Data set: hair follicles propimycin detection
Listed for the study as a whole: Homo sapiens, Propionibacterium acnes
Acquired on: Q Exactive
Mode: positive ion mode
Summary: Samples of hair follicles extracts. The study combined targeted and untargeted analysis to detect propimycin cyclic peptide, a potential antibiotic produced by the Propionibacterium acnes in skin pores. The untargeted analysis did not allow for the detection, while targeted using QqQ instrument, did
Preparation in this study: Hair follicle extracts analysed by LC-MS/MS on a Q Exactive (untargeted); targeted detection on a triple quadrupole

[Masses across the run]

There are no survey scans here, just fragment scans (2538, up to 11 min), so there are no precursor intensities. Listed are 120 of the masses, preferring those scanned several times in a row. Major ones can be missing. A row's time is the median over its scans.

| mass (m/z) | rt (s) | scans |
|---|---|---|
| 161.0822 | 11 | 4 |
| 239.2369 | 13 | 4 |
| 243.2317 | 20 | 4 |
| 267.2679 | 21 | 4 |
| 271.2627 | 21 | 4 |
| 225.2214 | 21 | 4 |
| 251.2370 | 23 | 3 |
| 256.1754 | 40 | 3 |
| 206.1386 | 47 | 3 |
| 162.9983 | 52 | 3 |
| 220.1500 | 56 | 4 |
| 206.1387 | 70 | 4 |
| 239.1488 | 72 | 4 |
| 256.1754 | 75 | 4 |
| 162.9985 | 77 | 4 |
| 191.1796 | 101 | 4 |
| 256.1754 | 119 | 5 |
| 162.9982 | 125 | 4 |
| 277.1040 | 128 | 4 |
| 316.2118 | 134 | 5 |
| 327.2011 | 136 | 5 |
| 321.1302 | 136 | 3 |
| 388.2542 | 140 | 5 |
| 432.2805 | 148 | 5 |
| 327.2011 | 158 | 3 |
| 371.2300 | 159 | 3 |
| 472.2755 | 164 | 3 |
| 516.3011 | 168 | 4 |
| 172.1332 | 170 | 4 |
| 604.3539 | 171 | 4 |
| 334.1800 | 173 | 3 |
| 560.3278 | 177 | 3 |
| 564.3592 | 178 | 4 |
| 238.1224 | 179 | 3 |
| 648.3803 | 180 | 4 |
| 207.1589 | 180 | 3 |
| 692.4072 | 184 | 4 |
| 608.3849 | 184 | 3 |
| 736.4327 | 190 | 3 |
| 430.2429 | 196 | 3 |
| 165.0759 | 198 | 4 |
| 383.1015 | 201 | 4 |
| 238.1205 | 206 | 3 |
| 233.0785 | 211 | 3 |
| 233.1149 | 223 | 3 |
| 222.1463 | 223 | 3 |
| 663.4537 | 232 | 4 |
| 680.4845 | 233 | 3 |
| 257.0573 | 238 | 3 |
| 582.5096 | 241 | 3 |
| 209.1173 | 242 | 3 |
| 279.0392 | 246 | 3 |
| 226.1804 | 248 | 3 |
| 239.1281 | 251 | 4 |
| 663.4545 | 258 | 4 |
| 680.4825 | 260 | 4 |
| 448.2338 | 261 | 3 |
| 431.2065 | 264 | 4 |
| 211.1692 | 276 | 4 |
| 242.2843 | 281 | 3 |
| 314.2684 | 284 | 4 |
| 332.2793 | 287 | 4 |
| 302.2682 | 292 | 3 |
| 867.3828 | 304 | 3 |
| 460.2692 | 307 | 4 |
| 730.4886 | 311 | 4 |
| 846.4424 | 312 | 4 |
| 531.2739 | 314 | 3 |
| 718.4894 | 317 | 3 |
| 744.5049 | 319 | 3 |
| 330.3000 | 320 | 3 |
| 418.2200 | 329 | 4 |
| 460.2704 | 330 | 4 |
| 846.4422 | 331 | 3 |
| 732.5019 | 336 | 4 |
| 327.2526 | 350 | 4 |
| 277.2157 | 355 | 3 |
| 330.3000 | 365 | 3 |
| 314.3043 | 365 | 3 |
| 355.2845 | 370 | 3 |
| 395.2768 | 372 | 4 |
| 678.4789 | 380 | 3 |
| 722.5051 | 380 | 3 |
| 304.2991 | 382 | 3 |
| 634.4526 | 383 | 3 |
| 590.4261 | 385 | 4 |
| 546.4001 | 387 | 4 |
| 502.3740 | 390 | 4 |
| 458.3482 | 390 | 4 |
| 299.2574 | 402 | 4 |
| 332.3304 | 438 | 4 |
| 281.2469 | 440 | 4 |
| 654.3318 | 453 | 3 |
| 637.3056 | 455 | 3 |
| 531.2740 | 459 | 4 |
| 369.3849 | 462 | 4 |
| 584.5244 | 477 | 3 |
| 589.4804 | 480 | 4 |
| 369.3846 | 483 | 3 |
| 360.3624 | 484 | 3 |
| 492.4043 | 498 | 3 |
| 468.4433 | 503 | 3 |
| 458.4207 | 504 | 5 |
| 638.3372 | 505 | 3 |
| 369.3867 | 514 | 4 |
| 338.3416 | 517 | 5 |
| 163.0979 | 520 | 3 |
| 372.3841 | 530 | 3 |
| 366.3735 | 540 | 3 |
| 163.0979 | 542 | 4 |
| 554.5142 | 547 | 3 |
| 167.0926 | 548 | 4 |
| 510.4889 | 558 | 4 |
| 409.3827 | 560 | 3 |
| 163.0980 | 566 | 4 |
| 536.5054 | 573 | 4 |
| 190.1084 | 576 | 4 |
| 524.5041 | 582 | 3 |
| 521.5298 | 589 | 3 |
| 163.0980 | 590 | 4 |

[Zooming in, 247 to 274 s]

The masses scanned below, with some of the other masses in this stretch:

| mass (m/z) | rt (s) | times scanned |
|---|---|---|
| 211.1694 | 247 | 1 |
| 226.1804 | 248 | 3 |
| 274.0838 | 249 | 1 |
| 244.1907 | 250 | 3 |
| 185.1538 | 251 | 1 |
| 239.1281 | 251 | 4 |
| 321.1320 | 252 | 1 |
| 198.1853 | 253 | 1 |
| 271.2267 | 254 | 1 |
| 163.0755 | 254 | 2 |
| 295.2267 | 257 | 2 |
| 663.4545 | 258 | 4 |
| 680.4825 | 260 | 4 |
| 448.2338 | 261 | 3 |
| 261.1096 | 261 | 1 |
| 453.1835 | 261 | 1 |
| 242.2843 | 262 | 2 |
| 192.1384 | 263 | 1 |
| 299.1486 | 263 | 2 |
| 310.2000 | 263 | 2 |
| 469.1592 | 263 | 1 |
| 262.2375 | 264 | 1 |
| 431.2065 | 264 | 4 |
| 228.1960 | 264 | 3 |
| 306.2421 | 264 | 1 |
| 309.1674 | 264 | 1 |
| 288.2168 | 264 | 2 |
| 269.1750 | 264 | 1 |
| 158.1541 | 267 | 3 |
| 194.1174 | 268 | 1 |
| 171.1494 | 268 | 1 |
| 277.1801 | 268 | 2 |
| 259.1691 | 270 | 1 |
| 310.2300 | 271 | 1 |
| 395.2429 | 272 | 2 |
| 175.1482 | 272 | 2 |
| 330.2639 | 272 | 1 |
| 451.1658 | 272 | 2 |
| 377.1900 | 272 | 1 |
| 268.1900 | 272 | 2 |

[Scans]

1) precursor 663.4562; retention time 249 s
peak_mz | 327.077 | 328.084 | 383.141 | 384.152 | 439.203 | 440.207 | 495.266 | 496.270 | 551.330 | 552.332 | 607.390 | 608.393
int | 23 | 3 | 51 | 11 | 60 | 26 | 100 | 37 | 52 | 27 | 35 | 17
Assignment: C42H63O4P, seen as [M+H]+. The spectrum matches Tris(2,4-di-tert-butylphenyl)phosphate, CC(C)(C)c1ccc(OP(=O)(Oc2ccc(C(C)(C)C)cc2C(C)(C)C)Oc2ccc(C(C)(C)C)cc2C(C)(C)C)c(C(C)(C)C)c1 (MSI level 2).
Peak assignments: 327.077: C18H16O4P+ | 383.141: C22H24O4P+ | 439.203: C26H32O4P+ | 495.266: C30H40O4P+ (C12H24 lost) | 551.330: C34H48O4P+ (C8H16 lost) | 607.390: C38H56O4P+ (C4H8 lost)

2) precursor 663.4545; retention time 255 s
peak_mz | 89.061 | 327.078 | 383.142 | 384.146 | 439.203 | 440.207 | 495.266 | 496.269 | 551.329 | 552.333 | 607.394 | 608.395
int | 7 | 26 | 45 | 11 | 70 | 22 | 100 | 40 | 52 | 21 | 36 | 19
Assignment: [M+H]+, C42H63O4P, CC(C)(C)c1ccc(OP(=O)(Oc2ccc(C(C)(C)C)cc2C(C)(C)C)Oc2ccc(C(C)(C)C)cc2C(C)(C)C)c(C(C)(C)C)c1, Tris(2,4-di-tert-butylphenyl)phosphate [level 2] No standard was run, so an isomer is possible.
Peak assignments: 327.078: C18H16O4P+ | 383.142: C22H24O4P+ | 439.203: C26H32O4P+ | 495.266: C30H40O4P+ (C12H24 lost) | 551.329: C34H48O4P+ (C8H16 lost) | 607.394: C38H56O4P+ (C4H8 lost)

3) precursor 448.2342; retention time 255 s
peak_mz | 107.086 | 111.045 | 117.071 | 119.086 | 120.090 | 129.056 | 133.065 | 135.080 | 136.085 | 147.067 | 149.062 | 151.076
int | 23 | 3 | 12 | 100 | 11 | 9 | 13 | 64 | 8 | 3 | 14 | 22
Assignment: Level 3: related to the [M+NH4]+ ion of Eplerenone, COC(=O)C1C=C2CC(=O)CCC2(C)C23OC2CC2(C)C(CCC24CCC(=O)O4)C13, with +O (+15.9949 Da). So [M+NH4]+ of C24H30O7. Likely change: an extra oxygen (hydroxylated or oxidized form). Treat the relationship as a lead only.
Peak assignments: 107.086: C8H11+ | 119.086: C9H11+ | 133.065: C9H9O+ | 135.080: C9H11O+ | 151.076: C9H11O2+

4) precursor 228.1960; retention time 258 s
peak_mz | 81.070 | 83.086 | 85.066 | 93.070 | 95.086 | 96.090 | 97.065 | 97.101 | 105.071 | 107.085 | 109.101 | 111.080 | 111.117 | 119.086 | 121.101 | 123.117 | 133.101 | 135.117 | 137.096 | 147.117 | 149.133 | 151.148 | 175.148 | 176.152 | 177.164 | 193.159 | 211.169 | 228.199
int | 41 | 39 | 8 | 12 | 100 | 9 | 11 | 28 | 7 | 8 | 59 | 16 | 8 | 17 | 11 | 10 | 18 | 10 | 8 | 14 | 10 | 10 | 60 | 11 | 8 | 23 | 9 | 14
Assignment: Composition C13H26NO2+; not identified further.
Peak assignments: 81.070: C6H9+ (C7H17NO2 lost) | 83.086: C6H11+ (C7H15NO2 lost) | 85.066: C5H9O+ (C8H17NO lost) | 93.070: C7H9+ | 95.086: C7H11+ (C6H15NO2 lost) | 97.065: C6H9O+ (C7H17NO lost) | 97.101: C7H13+ (C6H13NO2 lost) | 107.085: C8H11+ | 109.101: C8H13+ (C5H13NO2 lost) | 111.080: C7H11O+ (C6H15NO lost) | 111.117: C8H15+ (C5H11NO2 lost) | 119.086: C9H11+ | 133.101: C10H13+ | 147.117: C11H15+ | 149.133: C11H17+ | 151.148: C11H19+ (C2H7NO2 lost) | 175.148: C13H19+ (2 H2O + NH3 lost) | 193.159: C13H21O+ (H2O + NH3 lost) | 211.169: C13H23O2+ (NH3 lost)

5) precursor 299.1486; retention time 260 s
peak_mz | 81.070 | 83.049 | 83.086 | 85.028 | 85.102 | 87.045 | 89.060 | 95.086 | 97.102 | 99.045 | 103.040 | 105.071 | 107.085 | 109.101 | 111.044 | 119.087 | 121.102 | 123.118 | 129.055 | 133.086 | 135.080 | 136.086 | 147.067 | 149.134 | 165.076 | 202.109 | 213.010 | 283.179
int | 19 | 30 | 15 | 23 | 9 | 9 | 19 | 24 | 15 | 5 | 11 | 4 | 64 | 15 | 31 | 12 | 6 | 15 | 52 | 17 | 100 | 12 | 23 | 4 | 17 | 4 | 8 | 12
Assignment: C15H23O6+; most likely C15H22O6 as [M+H]+. No structure assigned.
Candidates for C15H22O6 [M+H]+, with the chance of each: 8% Cc1ccc(C2OCC(O)C(C(O)C(O)CO)O2)cc1C | 8% Cc1ccc(C2OC(CO)C(O)C(C(O)CO)O2)cc1C | 6% Cc1ccc(C2OCC(O)C(C(O)C(O)CO)O2)c(C)c1 | 78% other
Peak assignments: 81.070: C6H9+ | 83.049: C5H7O+ | 83.086: C6H11+ | 85.028: C4H5O2+ | 85.102: C6H13+ | 87.045: C4H7O2+ | 89.060: C4H9O2+ | 95.086: C7H11+ | 97.102: C7H13+ | 99.045: C5H7O2+ | 107.085: C8H11+ (C7H12O6 lost) | 109.101: C8H13+ (C7H10O6 lost) | 111.044: C6H7O2+ (C9H16O4 lost) | 129.055: C6H9O3+ (C9H14O3 lost) | 133.086: C6H13O3+ (C9H10O3 lost) | 135.080: C9H11O+ (C6H12O5 lost) | 165.076: C6H13O5+ (C9H10O lost)

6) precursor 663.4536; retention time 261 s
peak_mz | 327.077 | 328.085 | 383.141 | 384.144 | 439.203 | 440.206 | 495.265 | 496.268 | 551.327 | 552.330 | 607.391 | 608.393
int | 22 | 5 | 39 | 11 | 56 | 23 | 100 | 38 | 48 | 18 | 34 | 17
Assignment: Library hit: Tris(2,4-di-tert-butylphenyl)phosphate; C42H63O4P; [M+H]+; CC(C)(C)c1ccc(OP(=O)(Oc2ccc(C(C)(C)C)cc2C(C)(C)C)Oc2ccc(C(C)(C)C)cc2C(C)(C)C)c(C(C)(C)C)c1. Stereochemistry is not determined.
Peak assignments: 327.077: C18H16O4P+ | 383.141: C22H24O4P+ | 439.203: C26H32O4P+ | 495.265: C30H40O4P+ (C12H24 lost) | 551.327: C34H48O4P+ (C8H16 lost) | 607.391: C38H56O4P+ (C4H8 lost)

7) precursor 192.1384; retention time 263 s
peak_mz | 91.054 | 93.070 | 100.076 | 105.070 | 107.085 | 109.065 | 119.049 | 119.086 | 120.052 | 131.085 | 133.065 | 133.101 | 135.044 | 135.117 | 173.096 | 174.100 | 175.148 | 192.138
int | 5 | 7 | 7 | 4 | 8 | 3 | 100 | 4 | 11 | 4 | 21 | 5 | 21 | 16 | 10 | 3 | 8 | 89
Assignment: Composition C12H18NO+; not identified further. A better scan would help confirm this.
Peak assignments: 91.054: C7H7+ (C5H11NO lost) | 93.070: C7H9+ (C5H9NO lost) | 100.076: C5H10NO+ (C7H8 lost) | 107.085: C8H11+ (C4H7NO lost) | 119.049: C8H7O+ (C4H11N lost) | 133.065: C9H9O+ (C3H9N lost) | 133.101: C10H13+ (C2H5NO lost) | 192.138: C12H18NO+ precursor

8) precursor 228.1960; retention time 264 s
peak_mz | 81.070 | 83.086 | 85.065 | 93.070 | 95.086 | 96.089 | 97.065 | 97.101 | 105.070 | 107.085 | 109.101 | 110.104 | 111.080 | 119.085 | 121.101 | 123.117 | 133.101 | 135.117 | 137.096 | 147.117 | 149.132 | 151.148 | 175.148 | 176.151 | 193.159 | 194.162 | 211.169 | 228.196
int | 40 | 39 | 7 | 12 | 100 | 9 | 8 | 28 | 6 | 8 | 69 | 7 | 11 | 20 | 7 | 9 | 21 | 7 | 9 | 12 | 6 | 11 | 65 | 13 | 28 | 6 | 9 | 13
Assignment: Composition C13H26NO2+; not identified further. Class: Fatty Acyls.
Peak assignments: 81.070: C6H9+ (C7H17NO2 lost) | 83.086: C6H11+ (C7H15NO2 lost) | 85.065: C5H9O+ (C8H17NO lost) | 93.070: C7H9+ | 95.086: C7H11+ (C6H15NO2 lost) | 97.065: C6H9O+ (C7H17NO lost) | 97.101: C7H13+ (C6H13NO2 lost) | 105.070: C8H9+ | 107.085: C8H11+ | 109.101: C8H13+ (C5H13NO2 lost) | 111.080: C7H11O+ (C6H15NO lost) | 119.085: C9H11+ | 133.101: C10H13+ | 147.117: C11H15+ | 149.132: C11H17+ | 151.148: C11H19+ (C2H7NO2 lost) | 175.148: C13H19+ (2 H2O + NH3 lost) | 193.159: C13H21O+ (H2O + NH3 lost) | 211.169: C13H23O2+ (NH3 lost) | 228.196: C13H26NO2+ precursor

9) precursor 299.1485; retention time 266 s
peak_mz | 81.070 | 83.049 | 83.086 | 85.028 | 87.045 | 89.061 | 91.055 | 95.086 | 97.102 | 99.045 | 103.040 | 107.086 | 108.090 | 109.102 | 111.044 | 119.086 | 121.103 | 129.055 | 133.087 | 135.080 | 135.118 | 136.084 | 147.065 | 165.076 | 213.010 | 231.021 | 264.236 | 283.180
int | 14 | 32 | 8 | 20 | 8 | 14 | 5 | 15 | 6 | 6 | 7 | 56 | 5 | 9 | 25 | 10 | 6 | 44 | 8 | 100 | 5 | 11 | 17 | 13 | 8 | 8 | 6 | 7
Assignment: C15H23O6+; most likely C15H22O6 as [M+H]+. No structure assigned.
Candidates for C15H22O6 [M+H]+, with the chance of each: 8% Cc1ccc(C2OCC(O)C(C(O)C(O)CO)O2)cc1C | 8% Cc1ccc(C2OC(CO)C(O)C(C(O)CO)O2)cc1C | 6% Cc1ccc(C2OCC(O)C(C(O)C(O)CO)O2)c(C)c1 | 78% other
Peak assignments: 81.070: C6H9+ | 83.049: C5H7O+ | 83.086: C6H11+ | 85.028: C4H5O2+ | 87.045: C4H7O2+ | 89.061: C4H9O2+ | 91.055: C7H7+ | 95.086: C7H11+ | 97.102: C7H13+ | 107.086: C8H11+ (C7H12O6 lost) | 111.044: C6H7O2+ (C9H16O4 lost) | 119.086: C9H11+ (C6H12O6 lost) | 129.055: C6H9O3+ (C9H14O3 lost) | 135.080: C9H11O+ (C6H12O5 lost) | 147.065: C6H11O4+ (C9H12O2 lost) | 165.076: C6H13O5+ (C9H10O lost)

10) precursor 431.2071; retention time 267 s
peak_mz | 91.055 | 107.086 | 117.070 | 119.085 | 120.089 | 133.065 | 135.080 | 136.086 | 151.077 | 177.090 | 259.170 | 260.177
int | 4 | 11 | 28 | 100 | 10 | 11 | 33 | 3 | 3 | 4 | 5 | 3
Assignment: Appears at about the same time as scan 3, and the two masses fit one molecule, C24H30O7, as [M+NH4]+ there and [M+H]+ here. That would make the ion C24H31O7+.
Peak assignments: 107.086: C8H11+ | 117.070: C9H9+ | 119.085: C9H11+ | 133.065: C9H9O+ | 135.080: C9H11O+ | 177.090: C11H13O2+ | 259.170: C17H23O2+ (C7H8O5 lost)

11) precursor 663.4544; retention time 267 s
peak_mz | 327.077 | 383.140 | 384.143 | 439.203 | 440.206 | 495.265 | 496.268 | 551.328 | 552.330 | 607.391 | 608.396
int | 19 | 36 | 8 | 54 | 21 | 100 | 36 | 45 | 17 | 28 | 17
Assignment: Putatively Tris(2,4-di-tert-butylphenyl)phosphate (C42H63O4P, [M+H]+): CC(C)(C)c1cc(C(C)(C)C)ccc1OP(=O)(Oc1ccc(C(C)(C)C)cc1C(C)(C)C)Oc1ccc(C(C)(C)C)cc1C(C)(C)C Stereochemistry is not determined.
Peak assignments: 327.077: C18H16O4P+ | 383.140: C22H24O4P+ | 439.203: C26H32O4P+ | 495.265: C30H40O4P+ (C12H24 lost) | 551.328: C34H48O4P+ (C8H16 lost) | 607.391: C38H56O4P+ (C4H8 lost) | 608.396: C38H57O4P+•

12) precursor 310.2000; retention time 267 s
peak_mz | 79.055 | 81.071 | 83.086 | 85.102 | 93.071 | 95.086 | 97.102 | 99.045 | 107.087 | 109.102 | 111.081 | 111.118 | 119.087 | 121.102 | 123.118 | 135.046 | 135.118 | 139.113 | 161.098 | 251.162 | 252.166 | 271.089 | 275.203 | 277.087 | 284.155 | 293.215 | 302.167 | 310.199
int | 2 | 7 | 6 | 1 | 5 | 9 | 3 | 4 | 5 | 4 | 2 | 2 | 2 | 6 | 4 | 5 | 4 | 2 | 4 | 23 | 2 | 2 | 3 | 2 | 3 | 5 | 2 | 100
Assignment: Low-mass fragments fit 111.118 C8H15+, 111.081 C7H11O+, 97.102 C7H13+, 95.086 C7H11+, 93.071 C7H9+, 85.102 C6H13+, 83.086 C6H11+, 81.071 C6H9+, 79.055 C6H7+.

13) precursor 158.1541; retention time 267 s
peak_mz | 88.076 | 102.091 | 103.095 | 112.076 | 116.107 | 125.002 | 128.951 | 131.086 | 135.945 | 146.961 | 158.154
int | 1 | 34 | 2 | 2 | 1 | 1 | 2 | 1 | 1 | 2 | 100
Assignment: C9H20NO+; most likely C9H19NO as [M+H]+. No structure assigned.
Peak assignments: 102.091: C5H12NO+ (C4H8 lost) | 158.154: C9H20NO+ precursor

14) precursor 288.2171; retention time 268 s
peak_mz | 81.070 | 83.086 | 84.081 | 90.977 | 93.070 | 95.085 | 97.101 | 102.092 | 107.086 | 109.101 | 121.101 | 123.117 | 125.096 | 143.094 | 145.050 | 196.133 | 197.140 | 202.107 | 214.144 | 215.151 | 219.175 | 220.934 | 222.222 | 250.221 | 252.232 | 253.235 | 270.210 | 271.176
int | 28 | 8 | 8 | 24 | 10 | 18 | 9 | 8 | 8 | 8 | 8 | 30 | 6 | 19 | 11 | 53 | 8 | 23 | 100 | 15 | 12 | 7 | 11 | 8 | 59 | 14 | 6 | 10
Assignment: Composition C15H30NO4+; not identified further.
Peak assignments: 81.070: C6H9+ | 83.086: C6H11+ | 84.081: C5H10N+ | 93.070: C7H9+ | 95.085: C7H11+ (C8H19NO4 lost) | 97.101: C7H13+ (C8H17NO4 lost) | 102.092: C5H12NO+ (C10H18O3 lost) | 107.086: C8H11+ | 109.101: C8H13+ (C7H17NO4 lost) | 125.096: C8H13O+ (C7H17NO3 lost) | 145.050: C6H9O4+ (C9H21N lost) | 202.107: C9H16NO4+ (C6H14 lost) | 214.144: C11H20NO3+ (C4H10O lost)

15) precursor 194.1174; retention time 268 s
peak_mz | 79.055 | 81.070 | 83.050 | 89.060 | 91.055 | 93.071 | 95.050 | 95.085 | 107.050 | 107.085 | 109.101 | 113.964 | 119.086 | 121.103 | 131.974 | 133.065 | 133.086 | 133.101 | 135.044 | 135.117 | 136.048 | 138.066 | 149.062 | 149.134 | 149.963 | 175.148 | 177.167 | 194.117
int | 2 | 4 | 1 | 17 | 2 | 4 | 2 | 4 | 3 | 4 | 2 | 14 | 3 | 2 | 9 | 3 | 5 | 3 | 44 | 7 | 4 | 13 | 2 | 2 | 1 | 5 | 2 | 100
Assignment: Composition C11H16NO2+; not identified further.
Peak assignments: 79.055: C6H7+ (C5H9NO2 lost) | 81.070: C6H9+ (C5H7NO2 lost) | 93.071: C7H9+ (C4H7NO2 lost) | 95.050: C6H7O+ (C5H9NO lost) | 95.085: C7H11+ (C4H5NO2 lost) | 107.085: C8H11+ (C3H5NO2 lost) | 109.101: C8H13+ (C3H3NO2 lost) | 119.086: C9H11+ (C2H5NO2 lost) | 133.065: C9H9O+ (C2H7NO lost) | 133.101: C10H13+ (CH3NO2 lost) | 135.044: C8H7O2+ (C3H9N lost) | 194.117: C11H16NO2+ precursor

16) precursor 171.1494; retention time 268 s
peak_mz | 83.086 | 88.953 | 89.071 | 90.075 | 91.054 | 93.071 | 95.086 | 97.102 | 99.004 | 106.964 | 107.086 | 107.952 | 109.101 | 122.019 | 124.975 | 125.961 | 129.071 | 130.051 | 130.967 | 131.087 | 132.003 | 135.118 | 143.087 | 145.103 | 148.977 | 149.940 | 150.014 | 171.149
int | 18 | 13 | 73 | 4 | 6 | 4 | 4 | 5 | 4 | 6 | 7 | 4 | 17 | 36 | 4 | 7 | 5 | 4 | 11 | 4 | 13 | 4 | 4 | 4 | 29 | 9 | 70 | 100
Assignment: Tentative composition C9H19N2O+. The call may need more than this one scan.

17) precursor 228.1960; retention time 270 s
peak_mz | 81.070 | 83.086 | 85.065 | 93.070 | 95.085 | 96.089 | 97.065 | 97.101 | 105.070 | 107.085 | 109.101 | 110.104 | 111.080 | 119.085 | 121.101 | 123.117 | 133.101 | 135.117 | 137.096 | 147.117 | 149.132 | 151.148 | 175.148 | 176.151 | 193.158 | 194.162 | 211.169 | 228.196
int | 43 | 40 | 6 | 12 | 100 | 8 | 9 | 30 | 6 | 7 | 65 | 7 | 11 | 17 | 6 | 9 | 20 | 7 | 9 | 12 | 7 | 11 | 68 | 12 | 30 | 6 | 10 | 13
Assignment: Composition C13H26NO2+; not identified further.
Peak assignments: 81.070: C6H9+ (C7H17NO2 lost) | 83.086: C6H11+ (C7H15NO2 lost) | 85.065: C5H9O+ (C8H17NO lost) | 93.070: C7H9+ | 95.085: C7H11+ (C6H15NO2 lost) | 97.065: C6H9O+ (C7H17NO lost) | 97.101: C7H13+ (C6H13NO2 lost) | 105.070: C8H9+ | 107.085: C8H11+ | 109.101: C8H13+ (C5H13NO2 lost) | 111.080: C7H11O+ (C6H15NO lost) | 119.085: C9H11+ | 133.101: C10H13+ | 147.117: C11H15+ | 149.132: C11H17+ | 151.148: C11H19+ (C2H7NO2 lost) | 175.148: C13H19+ (2 H2O + NH3 lost) | 193.158: C13H21O+ (H2O + NH3 lost) | 211.169: C13H23O2+ (NH3 lost) | 228.196: C13H26NO2+ precursor

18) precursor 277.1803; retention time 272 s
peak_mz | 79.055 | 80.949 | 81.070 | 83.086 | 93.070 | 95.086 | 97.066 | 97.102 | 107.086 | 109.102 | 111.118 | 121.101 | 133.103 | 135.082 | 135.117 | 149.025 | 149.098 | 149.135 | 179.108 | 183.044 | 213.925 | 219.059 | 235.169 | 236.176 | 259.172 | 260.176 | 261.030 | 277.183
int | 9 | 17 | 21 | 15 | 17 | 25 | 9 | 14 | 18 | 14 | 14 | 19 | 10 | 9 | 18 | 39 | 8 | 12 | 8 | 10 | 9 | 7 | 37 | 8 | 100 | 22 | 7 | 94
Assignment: Mass differences fit C2H2O to 235.169. Low-mass fragments fit 107.086 C8H11+, 97.066 C6H9O+, 95.086 C7H11+, 93.070 C7H9+, 83.086 C6H11+, 81.070 C6H9+, 79.055 C6H7+.

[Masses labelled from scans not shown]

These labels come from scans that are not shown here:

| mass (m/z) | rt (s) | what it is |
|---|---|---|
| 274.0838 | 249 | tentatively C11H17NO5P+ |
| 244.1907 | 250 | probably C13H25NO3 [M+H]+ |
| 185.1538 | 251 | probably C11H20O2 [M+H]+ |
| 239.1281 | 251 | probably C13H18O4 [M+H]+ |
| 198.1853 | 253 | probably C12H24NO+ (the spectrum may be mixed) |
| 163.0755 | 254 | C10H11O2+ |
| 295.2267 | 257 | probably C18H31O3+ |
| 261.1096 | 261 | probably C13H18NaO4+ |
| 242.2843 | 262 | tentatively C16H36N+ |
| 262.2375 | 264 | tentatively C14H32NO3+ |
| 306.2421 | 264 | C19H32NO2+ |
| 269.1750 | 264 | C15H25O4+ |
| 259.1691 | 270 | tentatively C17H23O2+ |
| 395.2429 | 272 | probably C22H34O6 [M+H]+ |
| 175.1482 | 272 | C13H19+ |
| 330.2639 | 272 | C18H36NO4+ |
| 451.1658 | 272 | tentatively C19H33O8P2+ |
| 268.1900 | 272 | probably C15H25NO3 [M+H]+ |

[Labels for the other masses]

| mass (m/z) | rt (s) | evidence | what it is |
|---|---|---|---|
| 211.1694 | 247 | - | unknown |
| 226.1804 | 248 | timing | probably [M+H-H2O]+ of the molecule that gives 244.1907 (C13H25NO3) |
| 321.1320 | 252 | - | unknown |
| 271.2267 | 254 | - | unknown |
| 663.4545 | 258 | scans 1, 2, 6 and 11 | putatively Tris(2,4-di-tert-butylphenyl)phosphate, C42H63O4P [M+H]+, usually a lab contaminant |
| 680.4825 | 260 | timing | probably [M+NH4]+ of the molecule that gives 663.4545 (putatively Tris(2,4-di-tert-butylphenyl)phosphate), usually a lab contaminant |
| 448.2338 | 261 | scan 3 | probably C24H30O7 [M+NH4]+ |
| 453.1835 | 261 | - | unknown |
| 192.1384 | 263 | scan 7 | probably C12H18NO+ |
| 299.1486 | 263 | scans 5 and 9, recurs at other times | probably C15H22O6 [M+H]+ (perhaps background, or a peak's tail) |
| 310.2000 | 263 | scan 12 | unknown |
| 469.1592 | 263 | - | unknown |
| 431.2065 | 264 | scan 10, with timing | probably [M+H]+ of the molecule that gives 448.2338 (C24H30O7) |
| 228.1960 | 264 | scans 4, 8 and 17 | C13H26NO2+ |
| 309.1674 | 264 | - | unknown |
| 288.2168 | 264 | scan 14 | C15H30NO4+ |
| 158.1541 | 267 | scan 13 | probably C9H19NO [M+H]+ |
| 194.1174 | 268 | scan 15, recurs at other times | C11H16NO2+ (perhaps background, or a peak's tail) |
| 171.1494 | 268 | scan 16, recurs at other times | tentatively C9H19N2O+ (perhaps background, or a peak's tail) |
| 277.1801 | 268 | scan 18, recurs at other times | unknown (perhaps background, or a peak's tail) |
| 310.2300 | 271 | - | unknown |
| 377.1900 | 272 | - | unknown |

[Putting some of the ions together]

- At 250 s, 2 masses probably come from one molecule, C13H25NO3: 244.1907 [M+H]+ and 226.1804 [M+H-H2O]+.
- At 258 s, 2 masses probably come from one molecule, putatively Tris(2,4-di-tert-butylphenyl)phosphate (C42H63O4P), usually a lab contaminant: 663.4545 [M+H]+ and 680.4825 [M+NH4]+.
- At 261 s, 2 masses probably come from one molecule, C24H30O7: 448.2338 [M+NH4]+ and 431.2065 [M+H]+.